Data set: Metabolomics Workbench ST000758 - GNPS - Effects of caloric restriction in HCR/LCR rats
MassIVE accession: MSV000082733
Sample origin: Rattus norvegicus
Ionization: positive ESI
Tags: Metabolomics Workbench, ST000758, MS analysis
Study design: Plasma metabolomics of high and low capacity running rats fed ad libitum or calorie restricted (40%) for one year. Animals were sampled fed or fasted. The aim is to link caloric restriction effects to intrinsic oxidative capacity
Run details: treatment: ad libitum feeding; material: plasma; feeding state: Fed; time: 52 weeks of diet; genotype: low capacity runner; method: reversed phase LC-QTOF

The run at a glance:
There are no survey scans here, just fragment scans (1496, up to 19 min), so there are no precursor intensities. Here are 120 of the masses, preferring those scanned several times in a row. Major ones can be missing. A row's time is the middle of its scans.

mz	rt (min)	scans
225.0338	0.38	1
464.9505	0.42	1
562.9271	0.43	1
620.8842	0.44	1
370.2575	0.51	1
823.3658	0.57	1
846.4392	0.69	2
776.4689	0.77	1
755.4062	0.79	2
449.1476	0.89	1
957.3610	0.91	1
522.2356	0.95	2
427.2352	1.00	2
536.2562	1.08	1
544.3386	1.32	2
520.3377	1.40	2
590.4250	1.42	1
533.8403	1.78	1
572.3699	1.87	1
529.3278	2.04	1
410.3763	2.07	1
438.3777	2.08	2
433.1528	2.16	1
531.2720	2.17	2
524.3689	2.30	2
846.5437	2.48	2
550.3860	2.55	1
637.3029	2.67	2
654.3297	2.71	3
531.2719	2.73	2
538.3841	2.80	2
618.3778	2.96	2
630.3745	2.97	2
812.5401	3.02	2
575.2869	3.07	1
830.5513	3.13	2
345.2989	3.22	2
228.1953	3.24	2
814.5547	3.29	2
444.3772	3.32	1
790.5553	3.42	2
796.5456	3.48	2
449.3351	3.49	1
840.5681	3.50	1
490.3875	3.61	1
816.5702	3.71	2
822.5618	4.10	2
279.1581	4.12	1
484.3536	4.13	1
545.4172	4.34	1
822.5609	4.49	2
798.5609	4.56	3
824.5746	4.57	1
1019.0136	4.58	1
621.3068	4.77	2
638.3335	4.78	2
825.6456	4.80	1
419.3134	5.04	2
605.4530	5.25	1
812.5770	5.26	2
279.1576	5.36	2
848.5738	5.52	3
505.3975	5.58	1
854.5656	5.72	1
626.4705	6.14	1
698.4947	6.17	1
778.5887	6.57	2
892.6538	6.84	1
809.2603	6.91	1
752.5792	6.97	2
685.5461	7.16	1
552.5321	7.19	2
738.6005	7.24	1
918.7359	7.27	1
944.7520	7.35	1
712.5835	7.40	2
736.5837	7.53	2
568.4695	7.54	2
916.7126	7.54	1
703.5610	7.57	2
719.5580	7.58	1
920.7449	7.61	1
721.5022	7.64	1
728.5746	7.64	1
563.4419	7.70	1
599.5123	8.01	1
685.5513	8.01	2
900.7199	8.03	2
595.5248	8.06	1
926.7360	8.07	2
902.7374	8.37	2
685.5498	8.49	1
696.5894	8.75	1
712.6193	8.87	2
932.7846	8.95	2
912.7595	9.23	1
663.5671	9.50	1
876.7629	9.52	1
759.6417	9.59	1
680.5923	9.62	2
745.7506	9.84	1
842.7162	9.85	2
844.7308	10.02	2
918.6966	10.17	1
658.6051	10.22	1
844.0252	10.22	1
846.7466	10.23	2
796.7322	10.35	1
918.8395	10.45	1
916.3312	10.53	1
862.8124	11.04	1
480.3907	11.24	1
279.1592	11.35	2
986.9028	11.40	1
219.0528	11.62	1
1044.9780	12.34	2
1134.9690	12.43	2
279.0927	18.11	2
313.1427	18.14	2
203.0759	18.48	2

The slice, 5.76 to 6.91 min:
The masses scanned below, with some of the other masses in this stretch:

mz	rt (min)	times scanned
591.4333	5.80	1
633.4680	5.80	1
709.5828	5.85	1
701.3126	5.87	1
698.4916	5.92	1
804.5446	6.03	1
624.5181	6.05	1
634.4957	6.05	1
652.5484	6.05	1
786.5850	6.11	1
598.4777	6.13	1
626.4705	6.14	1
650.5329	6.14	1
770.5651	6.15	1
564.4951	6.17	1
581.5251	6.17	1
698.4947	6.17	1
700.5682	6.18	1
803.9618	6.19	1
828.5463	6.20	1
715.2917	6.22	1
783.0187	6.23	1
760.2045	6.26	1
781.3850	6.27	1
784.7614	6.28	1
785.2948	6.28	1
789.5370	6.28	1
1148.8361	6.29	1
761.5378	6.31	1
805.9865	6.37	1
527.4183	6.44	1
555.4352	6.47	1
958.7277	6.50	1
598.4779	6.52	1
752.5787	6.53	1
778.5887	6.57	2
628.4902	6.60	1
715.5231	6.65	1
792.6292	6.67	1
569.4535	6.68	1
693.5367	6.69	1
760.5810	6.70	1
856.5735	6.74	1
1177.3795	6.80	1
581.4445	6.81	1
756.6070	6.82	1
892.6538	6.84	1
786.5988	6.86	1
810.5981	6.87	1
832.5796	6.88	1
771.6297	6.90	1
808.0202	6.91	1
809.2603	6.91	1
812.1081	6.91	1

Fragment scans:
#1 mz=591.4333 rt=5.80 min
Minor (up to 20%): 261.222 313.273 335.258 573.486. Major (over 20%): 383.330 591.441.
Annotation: Ranked ion formulas (unconfirmed): C34H59N2O6+ 0.36. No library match.

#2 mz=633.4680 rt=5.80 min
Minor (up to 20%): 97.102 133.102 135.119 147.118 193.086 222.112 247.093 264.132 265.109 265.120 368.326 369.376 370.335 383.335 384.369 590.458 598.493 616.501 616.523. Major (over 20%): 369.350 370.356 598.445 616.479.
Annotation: Low-mass fragments fit 147.118 C11H15+, 133.102 C10H13+. Formula: undetermined. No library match.

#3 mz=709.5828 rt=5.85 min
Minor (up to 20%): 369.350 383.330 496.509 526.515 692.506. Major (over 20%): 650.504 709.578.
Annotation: Ranked ion formulas (unconfirmed): C45H77N2O4+ 0.13. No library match.

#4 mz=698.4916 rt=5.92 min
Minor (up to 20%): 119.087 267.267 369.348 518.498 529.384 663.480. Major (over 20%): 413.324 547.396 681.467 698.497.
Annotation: Best ion formula, uncertain: C42H68NO7+.
Candidates for C42H64O7 [M+NH4]+, with the chance of each: CCCCCCCCCCCCCCCCCC(=O)OCC(O)C1OC(c2ccc(C)c(C)c2)OC2COC(c3ccc(C)c(C)c3)OC21 0.23; other 0.77
Annotated peaks: 119.087 = C9H11+; 267.267 = C18H35O+; 413.324 = C24H45O5+; 547.396 = C33H55O6+ (C9H13NO lost); 681.467 = C42H65O7+ (NH3 lost); 698.497 = C42H68NO7+ precursor

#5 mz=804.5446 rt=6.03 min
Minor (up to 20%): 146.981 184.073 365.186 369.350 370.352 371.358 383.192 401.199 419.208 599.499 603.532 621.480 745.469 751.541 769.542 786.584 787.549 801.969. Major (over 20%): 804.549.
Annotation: A weak lead: PC 36:4, C44H80NO8P, [M+Na]+.
Annotated peaks: 146.981 = C2H5NaO4P+; 804.549 = C44H80NNaO8P+ precursor

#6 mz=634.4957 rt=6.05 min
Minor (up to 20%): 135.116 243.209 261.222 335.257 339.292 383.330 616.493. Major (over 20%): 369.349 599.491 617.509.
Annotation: Best ion formula, uncertain: C38H68NO6+. A better scan would help confirm this.
Annotated peaks: 135.116 = C10H15+; 243.209 = C18H27+; 261.222 = C18H29O+; 335.257 = C21H35O3+; 369.349 = C27H45+; 383.330 = C27H43O+; 616.493 = C38H66NO5+ (H2O lost)

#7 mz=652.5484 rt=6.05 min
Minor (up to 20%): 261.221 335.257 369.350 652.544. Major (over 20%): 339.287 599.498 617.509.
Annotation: Best ion formula, uncertain: C39H74NO6+.
Annotated peaks: 261.221 = C18H29O+; 335.257 = C21H35O3+; 339.287 = C21H39O3+; 617.509 = C39H69O5+ (H2O + NH3 lost); 652.544 = C39H74NO6+ precursor

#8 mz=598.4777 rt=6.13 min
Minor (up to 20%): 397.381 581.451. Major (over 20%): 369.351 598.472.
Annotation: A weak lead: CE 11:3;O2, C38H60O4, [M+NH4]+.
Annotated peaks: 369.351 = C27H45+; 397.381 = C29H49+; 581.451 = C38H61O4+ (NH3 lost)

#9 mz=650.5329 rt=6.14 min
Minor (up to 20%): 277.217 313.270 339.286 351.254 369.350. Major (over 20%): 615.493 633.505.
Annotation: Best ion formula, uncertain: C39H72NO6+. This ion alone may not settle the call.
Annotated peaks: 277.217 = C18H29O2+; 351.254 = C21H35O4+; 369.350 = C27H45+; 615.493 = C39H67O5+ (H2O + NH3 lost); 633.505 = C39H69O6+ (NH3 lost)

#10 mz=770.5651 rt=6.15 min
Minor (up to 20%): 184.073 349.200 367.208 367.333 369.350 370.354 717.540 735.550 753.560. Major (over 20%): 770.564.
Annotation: Best ion formula, uncertain: C43H81NO8P+. Class: Glycerophospholipids.
Annotated peaks: 184.073 = C5H15NO4P+; 349.200 = C20H29O5+; 367.208 = C27H27O+; 367.333 = C27H43+; 369.350 = C27H45+; 717.540 = C40H78O8P+ (C3H3N lost); 770.564 = C43H81NO8P+ precursor

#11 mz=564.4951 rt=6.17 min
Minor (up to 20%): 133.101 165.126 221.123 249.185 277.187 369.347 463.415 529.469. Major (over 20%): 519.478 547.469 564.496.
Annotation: Best ion formula, uncertain: C35H66NO4+.
Annotated peaks: 133.101 = C10H13+; 249.185 = C16H25O2+; 463.415 = C30H55O3+ (C5H11NO lost); 519.478 = C34H63O3+ (CH3NO lost); 547.469 = C35H63O4+ (NH3 lost); 564.496 = C35H66NO4+ precursor

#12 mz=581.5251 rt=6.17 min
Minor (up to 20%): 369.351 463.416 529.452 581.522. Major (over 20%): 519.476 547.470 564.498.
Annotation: Ranked ion formulas (unconfirmed): C35H69N2O4+ 0.61. If C35H69N2O4+: assigned product ions: 564.498 C35H66NO4+, 519.476 C34H63O3+, 463.416 C30H55O3+. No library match.

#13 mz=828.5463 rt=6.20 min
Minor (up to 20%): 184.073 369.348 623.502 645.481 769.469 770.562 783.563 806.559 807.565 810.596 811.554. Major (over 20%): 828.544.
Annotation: Ion formula C46H80NNaO8P+; adduct and structure open.

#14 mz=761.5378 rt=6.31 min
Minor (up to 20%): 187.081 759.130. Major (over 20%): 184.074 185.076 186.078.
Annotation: Best ion formula, uncertain: C40H78N2O9P+. A better scan would help confirm this.
Annotated peaks: 184.074 = C5H15NO4P+; 186.078 = C8H12NO4+

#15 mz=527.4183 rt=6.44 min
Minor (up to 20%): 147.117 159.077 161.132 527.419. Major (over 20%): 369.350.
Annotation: Best ion formula, uncertain: C33H55N2O3+.
Annotated peaks: 147.117 = C11H15+; 159.077 = C6H11N2O3+; 161.132 = C12H17+; 527.419 = C33H55N2O3+ precursor

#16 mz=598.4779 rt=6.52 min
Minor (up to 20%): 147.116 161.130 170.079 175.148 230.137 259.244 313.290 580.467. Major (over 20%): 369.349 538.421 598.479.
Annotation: C38H64NO4+; most likely C38H63NO4 as [M+H]+. No structure assigned. Class: Steroids and steroid derivatives.
Annotated peaks: 147.116 = C11H15+; 175.148 = C13H19+; 230.137 = C11H20NO4+; 259.244 = C19H31+; 313.290 = C23H37+; 369.349 = C27H45+; 538.421 = C35H56NO3+ (C3H8O lost); 598.479 = C38H64NO4+ precursor

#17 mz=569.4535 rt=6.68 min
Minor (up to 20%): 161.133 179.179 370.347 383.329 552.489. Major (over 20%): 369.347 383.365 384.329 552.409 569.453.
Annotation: Best ion formula, uncertain: C37H61O4+. Some main peaks are unassigned, so the spectrum may be mixed.

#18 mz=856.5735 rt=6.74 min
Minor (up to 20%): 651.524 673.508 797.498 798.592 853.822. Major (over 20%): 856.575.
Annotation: Best ion formula, uncertain: C48H84NNaO8P+.

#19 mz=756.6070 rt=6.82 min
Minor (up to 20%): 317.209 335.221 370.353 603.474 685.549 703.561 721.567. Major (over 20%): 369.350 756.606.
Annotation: [M+NH4]+ of C47H78O6; best candidate, uncertain: CCCCCC(O)C=CC1C(O)CC(O)C1CC(=O)CCCCC(=O)OC1CCC2(C)C(=CCC3C2CCC2(C)C(C(C)CCCC(C)C)CCC32)C1. Class: Steroids and steroid derivatives.
Candidates for C47H78O6 [M+NH4]+, with the chance of each: CCCCCC(O)C=CC1C(O)CC(O)C1CC(=O)CCCCC(=O)OC1CCC2(C)C(=CCC3C2CCC2(C)C(C(C)CCCC(C)C)CCC32)C1 0.56; CCCCCC(O)C=CC1OC(O)CC(O)C1CC=CCCCC(=O)OC1CCC2(C)C(=CCC3C2CCC2(C)C(C(C)CCCC(C)C)CCC32)C1 0.25; other 0.19
Annotated peaks: 317.209 = C20H29O3+; 335.221 = C20H31O4+; 369.350 = C27H45+; 703.561 = C47H75O4+ (2 H2O + NH3 lost); 756.606 = C47H82NO6+ precursor

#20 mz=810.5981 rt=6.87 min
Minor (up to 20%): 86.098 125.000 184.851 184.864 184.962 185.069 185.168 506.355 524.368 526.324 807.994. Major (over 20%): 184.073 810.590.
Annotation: Lipid: PC 38:4 (C46H84NO8P, [M+H]+).
Annotated peaks: 125.000 = C2H6O4P+; 184.073 = C5H15NO4P+; 524.368 = C26H55NO7P+

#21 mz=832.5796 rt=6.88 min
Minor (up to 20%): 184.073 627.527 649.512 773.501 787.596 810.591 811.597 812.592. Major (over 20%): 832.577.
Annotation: Elutes with scan 20, and the two masses fit one molecule, C46H84NO8P, as [M+H]+ there and [M+Na]+ here. That would make the ion C46H84NNaO8P+.

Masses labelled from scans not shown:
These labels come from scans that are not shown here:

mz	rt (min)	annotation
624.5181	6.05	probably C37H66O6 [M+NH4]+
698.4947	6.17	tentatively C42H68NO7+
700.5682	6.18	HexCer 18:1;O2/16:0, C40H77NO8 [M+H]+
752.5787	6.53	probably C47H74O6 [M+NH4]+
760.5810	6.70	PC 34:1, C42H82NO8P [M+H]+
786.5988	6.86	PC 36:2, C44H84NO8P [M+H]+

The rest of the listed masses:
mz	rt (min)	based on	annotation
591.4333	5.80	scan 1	not assigned
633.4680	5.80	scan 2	not assigned
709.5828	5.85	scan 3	not assigned
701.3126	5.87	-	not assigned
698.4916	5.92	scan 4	tentatively C42H68NO7+
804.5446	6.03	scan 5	tentatively PC 36:4, C44H80NO8P [M+Na]+
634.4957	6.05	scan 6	tentatively C38H68NO6+
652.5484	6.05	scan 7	tentatively C39H74NO6+
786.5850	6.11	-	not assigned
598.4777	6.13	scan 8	tentatively CE 11:3;O2, C38H60O4 [M+NH4]+
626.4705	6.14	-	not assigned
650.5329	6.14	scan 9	tentatively C39H72NO6+
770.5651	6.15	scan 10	tentatively C43H81NO8P+
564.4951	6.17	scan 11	tentatively C35H66NO4+
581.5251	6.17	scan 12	not assigned
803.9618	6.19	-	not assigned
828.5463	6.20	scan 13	probably C46H80NNaO8P+
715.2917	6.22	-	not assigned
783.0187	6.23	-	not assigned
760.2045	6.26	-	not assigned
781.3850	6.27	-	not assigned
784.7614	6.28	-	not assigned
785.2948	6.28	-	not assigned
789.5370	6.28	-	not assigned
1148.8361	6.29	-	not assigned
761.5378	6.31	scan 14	tentatively C40H78N2O9P+
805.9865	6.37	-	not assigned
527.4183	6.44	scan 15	tentatively C33H55N2O3+
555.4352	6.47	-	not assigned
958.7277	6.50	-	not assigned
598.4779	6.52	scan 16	probably C38H63NO4 [M+H]+
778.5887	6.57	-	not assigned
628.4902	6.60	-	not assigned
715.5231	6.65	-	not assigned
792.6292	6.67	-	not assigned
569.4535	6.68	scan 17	tentatively C37H61O4+ (the spectrum may be mixed)
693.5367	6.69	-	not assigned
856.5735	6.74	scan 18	tentatively C48H84NNaO8P+
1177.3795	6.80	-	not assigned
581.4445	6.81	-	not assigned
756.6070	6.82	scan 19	tentatively CCCCCC(O)C=CC1C(O)CC(O)C1CC(=O)CCCCC(=O)OC1CCC2(C)C(=CCC3C2CCC2(C)C(C(C)CCCC(C)C)CCC32)C1, C47H78O6 [M+NH4]+
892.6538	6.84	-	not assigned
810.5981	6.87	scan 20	PC 38:4, C46H84NO8P [M+H]+
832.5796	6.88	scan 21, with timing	probably [M+Na]+ of the molecule that gives 810.5981 (PC 38:4)
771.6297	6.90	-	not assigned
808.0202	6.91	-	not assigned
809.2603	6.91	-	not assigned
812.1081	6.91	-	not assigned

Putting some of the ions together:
- At 6.87 min, 2 masses probably come from one molecule, PC 38:4 (C46H84NO8P): 810.5981 [M+H]+ and 832.5796 [M+Na]+.